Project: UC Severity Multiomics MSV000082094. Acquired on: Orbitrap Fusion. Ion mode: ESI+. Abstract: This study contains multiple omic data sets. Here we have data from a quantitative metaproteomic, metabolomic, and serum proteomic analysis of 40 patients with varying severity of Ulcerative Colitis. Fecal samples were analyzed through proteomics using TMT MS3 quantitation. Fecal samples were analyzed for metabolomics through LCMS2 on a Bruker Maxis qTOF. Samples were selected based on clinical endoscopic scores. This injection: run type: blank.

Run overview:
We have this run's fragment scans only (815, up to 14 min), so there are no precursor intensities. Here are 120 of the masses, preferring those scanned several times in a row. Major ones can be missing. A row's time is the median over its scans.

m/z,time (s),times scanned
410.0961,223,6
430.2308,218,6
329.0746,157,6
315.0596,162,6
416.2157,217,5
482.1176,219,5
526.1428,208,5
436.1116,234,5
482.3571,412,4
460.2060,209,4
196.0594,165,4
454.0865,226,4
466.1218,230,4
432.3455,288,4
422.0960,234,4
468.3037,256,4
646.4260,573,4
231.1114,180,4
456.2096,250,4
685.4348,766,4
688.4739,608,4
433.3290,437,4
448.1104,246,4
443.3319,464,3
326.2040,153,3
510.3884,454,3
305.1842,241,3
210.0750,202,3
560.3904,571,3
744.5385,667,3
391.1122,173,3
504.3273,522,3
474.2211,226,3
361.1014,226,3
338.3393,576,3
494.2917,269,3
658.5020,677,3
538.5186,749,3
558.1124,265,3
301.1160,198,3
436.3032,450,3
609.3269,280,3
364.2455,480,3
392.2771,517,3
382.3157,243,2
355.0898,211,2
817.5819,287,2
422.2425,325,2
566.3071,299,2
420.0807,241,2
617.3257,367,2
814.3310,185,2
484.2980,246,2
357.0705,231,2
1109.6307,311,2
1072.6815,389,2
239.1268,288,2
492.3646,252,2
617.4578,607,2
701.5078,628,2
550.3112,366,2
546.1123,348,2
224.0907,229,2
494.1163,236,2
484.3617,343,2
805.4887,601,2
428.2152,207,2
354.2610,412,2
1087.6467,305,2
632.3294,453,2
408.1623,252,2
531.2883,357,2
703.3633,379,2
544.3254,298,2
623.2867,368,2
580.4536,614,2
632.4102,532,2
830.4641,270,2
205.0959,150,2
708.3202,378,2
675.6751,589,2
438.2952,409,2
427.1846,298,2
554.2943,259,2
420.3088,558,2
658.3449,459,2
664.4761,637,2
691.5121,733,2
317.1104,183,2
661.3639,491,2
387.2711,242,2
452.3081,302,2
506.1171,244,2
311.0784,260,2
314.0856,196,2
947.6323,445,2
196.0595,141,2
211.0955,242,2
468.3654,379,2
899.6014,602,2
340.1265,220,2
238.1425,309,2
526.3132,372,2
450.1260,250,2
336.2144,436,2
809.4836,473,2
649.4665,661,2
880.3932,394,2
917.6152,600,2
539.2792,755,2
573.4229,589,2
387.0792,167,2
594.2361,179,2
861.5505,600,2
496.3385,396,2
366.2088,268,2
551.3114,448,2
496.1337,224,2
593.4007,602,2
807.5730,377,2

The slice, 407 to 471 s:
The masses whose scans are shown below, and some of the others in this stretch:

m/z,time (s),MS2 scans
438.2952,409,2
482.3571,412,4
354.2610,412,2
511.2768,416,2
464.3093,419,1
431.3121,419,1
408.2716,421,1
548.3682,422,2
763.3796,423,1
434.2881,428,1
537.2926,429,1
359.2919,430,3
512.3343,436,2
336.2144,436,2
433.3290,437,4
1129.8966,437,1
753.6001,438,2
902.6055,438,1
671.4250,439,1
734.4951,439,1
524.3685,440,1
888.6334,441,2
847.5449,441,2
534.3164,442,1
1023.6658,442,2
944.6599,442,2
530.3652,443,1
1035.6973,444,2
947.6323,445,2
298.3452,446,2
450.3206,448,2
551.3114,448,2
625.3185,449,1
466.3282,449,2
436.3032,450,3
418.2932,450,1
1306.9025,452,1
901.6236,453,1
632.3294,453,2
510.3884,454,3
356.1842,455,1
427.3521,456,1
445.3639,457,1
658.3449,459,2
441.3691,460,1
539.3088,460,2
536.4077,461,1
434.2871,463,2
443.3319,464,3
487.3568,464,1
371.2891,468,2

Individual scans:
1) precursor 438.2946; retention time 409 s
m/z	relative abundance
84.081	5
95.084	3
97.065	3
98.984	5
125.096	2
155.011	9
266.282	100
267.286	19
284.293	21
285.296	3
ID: C21H44NO6P, [M+H]+: LPE O-16:1 or an isomer (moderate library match). The chain is known only by its carbons and double bonds. Class: ether lysophosphatidylethanolamine.
Annotated peaks:
  84.081 = C5H10N+
  95.084 = C7H11+
  98.984 = H4O4P+
  266.282 = C18H36N+ (C3H9O6P lost)
  284.293 = C18H38NO+ (C3H7O5P lost)

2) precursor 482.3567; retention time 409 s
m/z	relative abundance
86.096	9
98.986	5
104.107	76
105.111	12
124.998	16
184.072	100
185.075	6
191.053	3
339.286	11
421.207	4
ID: Probably LPC O-16:0, C24H52NO6P, as [M+H]+. Confidence 0.72.
Annotated peaks:
  86.096 = C5H12N+
  104.107 = C5H14NO+
  124.998 = C2H6O4P+
  184.072 = C5H15NO4P+
  339.286 = C21H39O3+

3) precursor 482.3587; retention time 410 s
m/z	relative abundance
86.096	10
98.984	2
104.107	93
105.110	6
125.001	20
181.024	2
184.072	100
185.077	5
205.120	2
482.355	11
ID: Probably LPC O-16:0, C24H52NO6P, as [M+H]+. Confidence 0.74.
Annotated peaks:
  86.096 = C5H12N+
  104.107 = C5H14NO+
  125.001 = C2H6O4P+
  184.072 = C5H15NO4P+
  482.355 = C24H53NO6P+ precursor

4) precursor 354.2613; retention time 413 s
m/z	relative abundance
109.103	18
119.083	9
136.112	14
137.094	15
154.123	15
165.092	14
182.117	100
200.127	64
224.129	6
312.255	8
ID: Ion formula C20H36NO4+; adduct and structure open. A better scan would help confirm this. Confidence 0.93.
Annotated peaks:
  136.112 = C9H14N+
  154.123 = C9H16NO+
  165.092 = C10H13O2+ (C10H23NO2 lost)
  182.117 = C10H16NO2+ (C10H20O2 lost)
  200.127 = C10H18NO3+ (C10H18O lost)

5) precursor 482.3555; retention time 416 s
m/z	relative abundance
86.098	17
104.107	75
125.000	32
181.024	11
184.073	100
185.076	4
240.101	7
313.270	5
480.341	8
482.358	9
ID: Probably LPC O-16:0, C24H52NO6P, as [M+H]+. Confidence 0.74.
Annotated peaks:
  104.107 = C5H14NO+
  125.000 = C2H6O4P+
  181.024 = C5H10O5P+
  184.073 = C5H15NO4P+
  313.270 = C19H37O3+
  482.358 = C24H53NO6P+ precursor

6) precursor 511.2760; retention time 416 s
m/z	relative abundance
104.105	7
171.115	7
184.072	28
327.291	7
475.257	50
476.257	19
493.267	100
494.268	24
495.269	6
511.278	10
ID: Ion C29H39N2O6+, likely [M+H]+ of C29H38N2O6; structure open. Confidence 0.81.
Annotated peaks:
  171.115 = C13H15+
  475.257 = C29H35N2O4+ (2 H2O lost)
  493.267 = C29H37N2O5+ (H2O lost)
  511.278 = C29H39N2O6+ precursor

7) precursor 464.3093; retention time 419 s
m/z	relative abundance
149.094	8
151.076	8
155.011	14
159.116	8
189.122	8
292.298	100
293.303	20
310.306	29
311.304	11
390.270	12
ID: A weak lead: LPE O-18:2, C23H46NO6P, [M+H]+. Confidence 0.58.
Annotated peaks:
  159.116 = C12H15+
  292.298 = C20H38N+ (C3H9O6P lost)

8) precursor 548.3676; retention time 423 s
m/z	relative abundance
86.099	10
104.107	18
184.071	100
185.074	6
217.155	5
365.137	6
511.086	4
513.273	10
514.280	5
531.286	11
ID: Ion formula C28H55NO7P+; adduct and structure open.

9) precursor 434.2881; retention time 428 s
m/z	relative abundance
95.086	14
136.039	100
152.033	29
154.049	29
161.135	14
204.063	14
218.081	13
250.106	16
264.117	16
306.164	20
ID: Ion formula C25H40NO5+; adduct and structure open. Confidence 0.90.
Possible structures (probability):
  14% 3-Nitrobenzyl 3-oxooctadecanoate, CCCCCCCCCCCCCCCC(=O)CC(=O)OCc1cccc([N+](=O)[O-])c1 as [M+H]+
  3% manoalide, CC(=CCCC1=CCC(C2=CC(=O)OC2O)OC1O)CCC1=C(C)CCCC1(C)C as [M+NH4]+
  83% something else
Annotated peaks:
  95.086 = C7H11+
  136.039 = C7H6NO2+
  152.033 = C7H6NO3+
  154.049 = C7H8NO3+
  218.081 = C12H12NO3+
  250.106 = C13H16NO4+ (C12H24O lost)

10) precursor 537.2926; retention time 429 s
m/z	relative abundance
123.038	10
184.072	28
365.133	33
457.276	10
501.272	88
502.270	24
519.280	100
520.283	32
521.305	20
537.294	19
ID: Mass differences fit H2O to 519.280, 2 H2O to 501.272.

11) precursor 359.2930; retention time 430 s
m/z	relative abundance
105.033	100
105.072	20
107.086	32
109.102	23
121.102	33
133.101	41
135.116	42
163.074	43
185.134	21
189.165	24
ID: Ion formula C24H39O2+; adduct and structure open. Confidence 1.00.
Annotated peaks:
  105.033 = C7H5O+
  107.086 = C8H11+
  109.102 = C8H13+
  121.102 = C9H13+
  133.101 = C10H13+
  135.116 = C10H15+
  163.074 = C10H11O2+ (C14H28 lost)

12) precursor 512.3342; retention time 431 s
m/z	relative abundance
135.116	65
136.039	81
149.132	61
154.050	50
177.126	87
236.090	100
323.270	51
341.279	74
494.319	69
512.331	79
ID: Ion C31H46NO5+, likely [M+H]+ of C31H45NO5; structure open. Confidence 0.97. Class: Steroids and steroid derivatives.
Possible structures for C31H45NO5 [M+H]+ (probability):
  20% CC(CCC(=O)Nc1ccc(O)c(C(=O)O)c1)C1CCC2C3CCC4CC(O)CCC4(C)C3CCC12C (in silico)
  5% CC(CCC(=O)Nc1ccc(O)c(C(=O)O)c1)C1CCC2C3C(O)CC4CCCCC4(C)C3CCC12C
  75% something else
Annotated peaks:
  135.116 = C10H15+
  136.039 = C7H6NO2+
  149.132 = C11H17+
  154.050 = C7H8NO3+
  177.126 = C12H17O+
  236.090 = C12H14NO4+
  323.270 = C24H35+ (C7H11NO5 lost)
  512.331 = C31H46NO5+ precursor

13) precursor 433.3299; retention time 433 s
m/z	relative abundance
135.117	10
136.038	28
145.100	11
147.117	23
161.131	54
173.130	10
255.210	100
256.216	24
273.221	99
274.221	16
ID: Ion C27H45O4+, likely [M+H]+ of C27H44O4; structure open. Confidence 0.94.
Annotated peaks:
  135.117 = C10H15+
  145.100 = C11H13+
  147.117 = C11H15+
  161.131 = C12H17+
  255.210 = C19H27+ (C8H18O4 lost)
  273.221 = C19H29O+ (C8H16O3 lost)

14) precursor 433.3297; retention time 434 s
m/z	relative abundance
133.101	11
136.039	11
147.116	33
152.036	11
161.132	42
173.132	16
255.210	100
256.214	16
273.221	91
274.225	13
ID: Ion C27H45O4+, likely [M+H]+ of C27H44O4; structure open. Confidence 0.95.
Annotated peaks:
  133.101 = C10H13+
  147.116 = C11H15+
  161.132 = C12H17+
  173.132 = C13H17+
  255.210 = C19H27+ (C8H18O4 lost)
  273.221 = C19H29O+ (C8H16O3 lost)

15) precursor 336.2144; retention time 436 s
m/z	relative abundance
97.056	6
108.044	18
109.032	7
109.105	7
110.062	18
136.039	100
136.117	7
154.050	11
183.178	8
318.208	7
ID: [M+H]+ of C19H29NO4; a weak lead is 5-(dodecanoylamino)-2-hydroxybenzoic acid, CCCCCCCCCCCC(=O)Nc1ccc(O)c(C(=O)O)c1 or something close to it. A better scan would help confirm this. Confidence 0.69.
Annotated peaks:
  108.044 = C6H6NO+
  136.039 = C7H6NO2+
  154.050 = C7H8NO3+ (C12H22O lost)

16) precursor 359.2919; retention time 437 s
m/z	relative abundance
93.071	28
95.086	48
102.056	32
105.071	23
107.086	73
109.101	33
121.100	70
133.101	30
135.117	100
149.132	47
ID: Ion formula C24H39O2+; adduct and structure open. Confidence 1.00. Class: Steroids and steroid derivatives.
Annotated peaks:
  95.086 = C7H11+
  107.086 = C8H11+
  109.101 = C8H13+
  121.100 = C9H13+
  133.101 = C10H13+
  135.117 = C10H15+
  149.132 = C11H17+

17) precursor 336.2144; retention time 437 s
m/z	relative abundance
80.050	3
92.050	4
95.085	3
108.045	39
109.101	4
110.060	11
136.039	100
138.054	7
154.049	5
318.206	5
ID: Ion formula C19H30NO4+; adduct and structure open. Confidence 1.00. Class: Benzene and substituted derivatives.
Annotated peaks:
  108.045 = C6H6NO+
  109.101 = C8H13+
  110.060 = C6H8NO+
  136.039 = C7H6NO2+
  138.054 = C7H8NO2+ (C12H22O2 lost)
  154.049 = C7H8NO3+ (C12H22O lost)
  318.206 = C19H28NO3+ (H2O lost)

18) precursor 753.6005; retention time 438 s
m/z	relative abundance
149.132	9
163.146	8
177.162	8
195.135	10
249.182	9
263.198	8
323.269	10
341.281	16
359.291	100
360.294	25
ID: Ion formula C48H81O6+; adduct and structure open. Confidence 1.00.
Annotated peaks:
  149.132 = C11H17+
  177.162 = C13H21+
  249.182 = C16H25O2+
  263.198 = C17H27O2+
  341.281 = C24H37O+
  359.291 = C24H39O2+

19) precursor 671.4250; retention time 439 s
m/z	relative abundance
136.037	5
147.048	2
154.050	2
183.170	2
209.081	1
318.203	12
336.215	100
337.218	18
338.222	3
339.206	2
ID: Elutes with scan 15, and the two masses fit one molecule, C19H29NO4, as [M+H]+ there and [2M+H]+ here. That would make the ion C38H59N2O8+.
Annotated peaks:
  336.215 = C19H30NO4+

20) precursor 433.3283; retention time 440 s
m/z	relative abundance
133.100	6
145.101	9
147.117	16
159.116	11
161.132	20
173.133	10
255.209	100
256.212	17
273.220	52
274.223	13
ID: Ion formula C27H45O4+; adduct and structure open. Confidence 1.00.
Annotated peaks:
  133.100 = C10H13+
  145.101 = C11H13+
  147.117 = C11H15+
  159.116 = C12H15+
  161.132 = C12H17+
  173.133 = C13H17+
  255.209 = C19H27+ (C8H18O4 lost)
  273.220 = C19H29O+ (C8H16O3 lost)

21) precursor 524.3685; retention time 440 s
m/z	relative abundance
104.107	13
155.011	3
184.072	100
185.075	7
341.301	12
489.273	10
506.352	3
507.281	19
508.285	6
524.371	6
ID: LPC 18:0, C26H54NO7P, [M+H]+; lysophosphatidylcholine by its class-specific fragments.
Annotated peaks:
  104.107 = C5H14NO+
  184.072 = C5H15NO4P+
  341.301 = C21H41O3+ (C5H14NO4P lost)
  524.371 = C26H55NO7P+ precursor

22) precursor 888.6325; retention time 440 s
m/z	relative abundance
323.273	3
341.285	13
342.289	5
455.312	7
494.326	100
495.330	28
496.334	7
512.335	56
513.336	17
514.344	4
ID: Ion formula probably C54H88NaO8+. What was isolated is the M+1 isotope of that ion.

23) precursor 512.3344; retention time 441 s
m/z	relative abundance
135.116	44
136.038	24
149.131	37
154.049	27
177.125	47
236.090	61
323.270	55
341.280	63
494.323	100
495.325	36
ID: Ion formula C31H46NO5+; adduct and structure open. Confidence 0.98. Class: Steroids and steroid derivatives.
Annotated peaks:
  135.116 = C10H15+
  136.038 = C7H6NO2+
  149.131 = C11H17+
  154.049 = C7H8NO3+
  236.090 = C12H14NO4+
  323.270 = C24H35+ (C7H11NO5 lost)
  341.280 = C24H37O+ (C7H9NO4 lost)
  494.323 = C31H44NO4+ (H2O lost)

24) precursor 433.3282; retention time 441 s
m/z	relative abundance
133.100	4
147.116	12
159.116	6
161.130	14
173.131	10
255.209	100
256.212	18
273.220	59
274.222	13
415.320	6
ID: Ion formula C27H45O4+; adduct and structure open. Confidence 1.00.
Annotated peaks:
  133.100 = C10H13+
  147.116 = C11H15+
  159.116 = C12H15+
  173.131 = C13H17+
  255.209 = C19H27+ (C8H18O4 lost)
  273.220 = C19H29O+ (C8H16O3 lost)
  415.320 = C27H43O3+ (H2O lost)

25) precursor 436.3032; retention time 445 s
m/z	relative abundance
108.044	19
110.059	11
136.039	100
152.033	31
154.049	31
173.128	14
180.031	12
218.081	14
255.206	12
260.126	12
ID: Ion C25H42NO5+, likely [M+H]+ of C25H41NO5; structure open. Confidence 0.94. Class: Benzene and substituted derivatives.
Possible structures for C25H41NO5 [M+H]+ (probability):
  21% CCCCCCC(O)CCCCCCCCCCC(=O)Nc1ccc(O)c(C(=O)O)c1 (in silico)
  79% something else
Annotated peaks:
  108.044 = C6H6NO+
  110.059 = C6H8NO+
  136.039 = C7H6NO2+
  152.033 = C7H6NO3+
  154.049 = C7H8NO3+
  218.081 = C12H12NO3+

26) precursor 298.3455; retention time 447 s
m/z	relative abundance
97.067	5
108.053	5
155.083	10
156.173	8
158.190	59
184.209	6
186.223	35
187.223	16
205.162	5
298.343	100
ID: Ion formula C20H44N+; adduct and structure open. Confidence 0.95. Class: Organonitrogen compounds.
Annotated peaks:
  156.173 = C10H22N+ (C10H22 lost)
  158.190 = C10H24N+ (C10H20 lost)
  298.343 = C20H44N+ precursor

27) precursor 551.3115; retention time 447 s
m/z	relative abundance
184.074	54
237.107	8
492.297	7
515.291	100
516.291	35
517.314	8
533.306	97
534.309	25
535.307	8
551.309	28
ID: Mass differences fit 2 H2O to 515.291.

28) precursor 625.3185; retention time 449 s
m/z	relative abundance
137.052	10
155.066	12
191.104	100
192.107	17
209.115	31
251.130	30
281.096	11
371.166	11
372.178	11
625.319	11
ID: Unassigned.

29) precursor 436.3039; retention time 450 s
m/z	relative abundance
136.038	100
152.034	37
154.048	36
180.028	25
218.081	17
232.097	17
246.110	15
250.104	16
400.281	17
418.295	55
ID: Ion formula C25H42NO5+; adduct and structure open. Confidence 1.00.
Annotated peaks:
  136.038 = C7H6NO2+
  152.034 = C7H6NO3+
  154.048 = C7H8NO3+
  180.028 = C8H6NO4+
  218.081 = C12H12NO3+
  232.097 = C13H14NO3+
  400.281 = C25H38NO3+ (2 H2O lost)
  418.295 = C25H40NO4+ (H2O lost)

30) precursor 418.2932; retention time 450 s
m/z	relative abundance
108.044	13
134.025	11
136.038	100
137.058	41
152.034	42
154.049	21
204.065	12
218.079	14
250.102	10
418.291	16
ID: Appears at about the same time as scan 25, and the two masses fit one molecule, C25H41NO5, as [M+H]+ there and [M+H-H2O]+ here. The ion is then C25H40NO4+.
Annotated peaks:
  108.044 = C6H6NO+
  136.038 = C7H6NO2+
  137.058 = C8H9O2+
  152.034 = C7H6NO3+
  154.049 = C7H8NO3+
  204.065 = C11H10NO3+
  218.079 = C12H12NO3+
  418.291 = C25H40NO4+ precursor

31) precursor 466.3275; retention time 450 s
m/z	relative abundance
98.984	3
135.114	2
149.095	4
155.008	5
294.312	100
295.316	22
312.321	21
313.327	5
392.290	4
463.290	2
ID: Ion formula C23H49NO6P+; adduct and structure open. A better scan would help confirm this.

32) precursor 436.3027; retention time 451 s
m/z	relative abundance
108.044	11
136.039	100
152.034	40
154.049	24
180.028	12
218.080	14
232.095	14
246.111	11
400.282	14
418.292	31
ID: Ion formula C25H42NO5+; adduct and structure open. Confidence 1.00. Class: Benzene and substituted derivatives.
Annotated peaks:
  108.044 = C6H6NO+
  136.039 = C7H6NO2+
  152.034 = C7H6NO3+
  154.049 = C7H8NO3+
  180.028 = C8H6NO4+
  218.080 = C12H12NO3+
  232.095 = C13H14NO3+
  400.282 = C25H38NO3+ (2 H2O lost)
  418.292 = C25H40NO4+ (H2O lost)

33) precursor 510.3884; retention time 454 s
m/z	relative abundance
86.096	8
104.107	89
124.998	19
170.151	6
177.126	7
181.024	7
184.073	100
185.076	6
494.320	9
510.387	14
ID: Probably LPC O-18:0, C26H56NO6P, as [M+H]+. Confidence 0.73.
Annotated peaks:
  86.096 = C5H12N+
  104.107 = C5H14NO+
  177.126 = C12H17O+
  181.024 = C5H10O5P+
  184.073 = C5H15NO4P+
  510.387 = C26H57NO6P+ precursor

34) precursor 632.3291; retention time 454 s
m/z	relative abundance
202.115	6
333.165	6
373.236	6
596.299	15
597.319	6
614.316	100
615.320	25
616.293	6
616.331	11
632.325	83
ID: Tentative formulas, best first: C37H44F2N3O4+ 0.50.

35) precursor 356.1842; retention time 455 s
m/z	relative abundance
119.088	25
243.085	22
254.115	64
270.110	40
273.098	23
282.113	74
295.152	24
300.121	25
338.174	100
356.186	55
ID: Ion formula C21H26NO4+; adduct and structure open. Confidence 0.99.
Annotated peaks:
  254.115 = C16H16NO2+ (C5H10O2 lost)
  270.110 = C16H16NO3+ (C5H10O lost)
  273.098 = C15H15NO4+•
  282.113 = C17H16NO3+ (C4H10O lost)
  300.121 = C17H18NO4+ (C4H8 lost)
  338.174 = C21H24NO3+ (H2O lost)
  356.186 = C21H26NO4+ precursor

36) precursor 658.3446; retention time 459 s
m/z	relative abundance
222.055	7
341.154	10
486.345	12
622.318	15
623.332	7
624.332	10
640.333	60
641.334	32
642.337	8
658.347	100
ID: Mass differences fit H2O to 640.333.

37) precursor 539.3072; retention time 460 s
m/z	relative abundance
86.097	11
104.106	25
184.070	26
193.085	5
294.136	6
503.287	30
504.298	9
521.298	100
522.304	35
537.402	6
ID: Ion formula probably C31H43N2O6+. Confidence 0.57.
Annotated peaks:
  86.097 = C5H12N+
  104.106 = C5H14NO+
  193.085 = C11H13O3+
  503.287 = C31H39N2O4+ (2 H2O lost)
  521.298 = C31H41N2O5+ (H2O lost)

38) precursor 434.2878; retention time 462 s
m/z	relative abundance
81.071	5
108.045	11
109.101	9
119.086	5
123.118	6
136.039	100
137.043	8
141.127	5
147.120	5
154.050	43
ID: Ion C25H40NO5+, likely [M+H]+ of C25H39NO5; structure open. Confidence 0.97. Class: Benzene and substituted derivatives.
Annotated peaks:
  108.045 = C6H6NO+
  109.101 = C8H13+
  119.086 = C9H11+
  136.039 = C7H6NO2+
  141.127 = C9H17O+
  154.050 = C7H8NO3+

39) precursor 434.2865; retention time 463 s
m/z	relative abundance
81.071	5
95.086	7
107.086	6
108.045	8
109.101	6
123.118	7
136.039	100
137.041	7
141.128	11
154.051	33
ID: Ion C25H40NO5+, likely [M+H]+ of C25H39NO5; structure open. Confidence 0.97. Class: Benzene and substituted derivatives.
Annotated peaks:
  81.071 = C6H9+
  95.086 = C7H11+
  107.086 = C8H11+
  108.045 = C6H6NO+
  109.101 = C8H13+
  136.039 = C7H6NO2+
  141.128 = C9H17O+

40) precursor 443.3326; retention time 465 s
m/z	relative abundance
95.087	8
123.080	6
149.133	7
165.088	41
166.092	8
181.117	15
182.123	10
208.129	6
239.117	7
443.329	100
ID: Fragments with one fitting formula: 149.133 C11H17+.

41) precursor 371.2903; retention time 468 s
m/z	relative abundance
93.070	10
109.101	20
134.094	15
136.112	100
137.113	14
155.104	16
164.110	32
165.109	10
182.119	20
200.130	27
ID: Ion formula probably C20H39N2O4+. Confidence 0.55.
Annotated peaks:
  93.070 = C7H9+
  109.101 = C8H13+
  136.112 = C9H14N+
  200.130 = C13H16N2+•

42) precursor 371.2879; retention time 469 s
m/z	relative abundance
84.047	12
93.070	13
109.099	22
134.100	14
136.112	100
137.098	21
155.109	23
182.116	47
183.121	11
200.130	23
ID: Ion C20H39N2O4+, likely [M+NH4]+ of C20H35NO4; structure open. Confidence 0.93.
Annotated peaks:
  93.070 = C7H9+
  136.112 = C9H14N+
  182.116 = C10H16NO2+ (C10H23NO2 lost)
  200.130 = C13H16N2+•

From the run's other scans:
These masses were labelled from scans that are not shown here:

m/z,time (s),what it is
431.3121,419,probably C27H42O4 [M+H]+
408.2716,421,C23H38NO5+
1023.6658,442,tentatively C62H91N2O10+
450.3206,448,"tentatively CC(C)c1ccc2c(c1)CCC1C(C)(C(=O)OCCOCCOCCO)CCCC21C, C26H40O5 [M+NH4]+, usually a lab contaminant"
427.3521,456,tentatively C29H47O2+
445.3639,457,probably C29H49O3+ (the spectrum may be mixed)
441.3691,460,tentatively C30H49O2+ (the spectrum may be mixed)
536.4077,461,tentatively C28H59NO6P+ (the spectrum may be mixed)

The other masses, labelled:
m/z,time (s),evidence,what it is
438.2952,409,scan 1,"tentatively LPE O-16:1 or an isomer, C21H44NO6P [M+H]+"
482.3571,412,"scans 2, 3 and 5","likely LPC O-16:0, C24H52NO6P [M+H]+"
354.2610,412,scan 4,probably C20H36NO4+
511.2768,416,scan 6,probably C29H38N2O6 [M+H]+
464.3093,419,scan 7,"tentatively LPE O-18:2, C23H46NO6P [M+H]+"
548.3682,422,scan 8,probably C28H55NO7P+
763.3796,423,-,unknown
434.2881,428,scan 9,C25H40NO5+
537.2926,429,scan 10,unknown
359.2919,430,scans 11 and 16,C24H39O2+
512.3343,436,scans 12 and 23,probably C31H45NO5 [M+H]+
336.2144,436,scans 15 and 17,"tentatively 5-(dodecanoylamino)-2-hydroxybenzoic acid or an isomer, C19H29NO4 [M+H]+"
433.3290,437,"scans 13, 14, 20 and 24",probably C27H44O4 [M+H]+
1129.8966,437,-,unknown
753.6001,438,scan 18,C48H81O6+
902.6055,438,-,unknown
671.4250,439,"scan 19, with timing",probably [2M+H]+ of the molecule that gives 336.2144 (tentatively 5-(dodecanoylamino)-2-hydroxybenzoic acid or an isomer)
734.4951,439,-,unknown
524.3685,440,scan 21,"LPC 18:0, C26H54NO7P [M+H]+"
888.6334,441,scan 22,perhaps an isotope peak of C54H88NaO8+
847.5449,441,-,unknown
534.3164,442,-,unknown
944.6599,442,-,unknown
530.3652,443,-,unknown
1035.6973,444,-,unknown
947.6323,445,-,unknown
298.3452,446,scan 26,C20H44N+
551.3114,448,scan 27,unknown
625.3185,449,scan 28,unknown
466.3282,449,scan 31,probably C23H49NO6P+
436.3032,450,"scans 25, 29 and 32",probably C25H41NO5 [M+H]+
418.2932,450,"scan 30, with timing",probably [M+H-H2O]+ of the molecule that gives 436.3032 (C25H41NO5)
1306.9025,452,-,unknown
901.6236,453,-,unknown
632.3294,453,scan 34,unknown
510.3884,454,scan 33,"likely LPC O-18:0, C26H56NO6P [M+H]+"
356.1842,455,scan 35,C21H26NO4+
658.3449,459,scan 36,unknown
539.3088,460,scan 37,tentatively C31H43N2O6+
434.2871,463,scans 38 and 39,probably C25H39NO5 [M+H]+
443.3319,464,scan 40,unknown
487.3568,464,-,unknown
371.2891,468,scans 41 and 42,probably C20H35NO4 [M+NH4]+

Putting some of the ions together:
- At 436 s, 2 masses probably come from one molecule, tentatively 5-(dodecanoylamino)-2-hydroxybenzoic acid or an isomer (C19H29NO4): 336.2144 [M+H]+ and 671.4250 [2M+H]+.
- At 450 s, 2 masses probably come from one molecule, C25H41NO5: 436.3032 [M+H]+ and 418.2932 [M+H-H2O]+.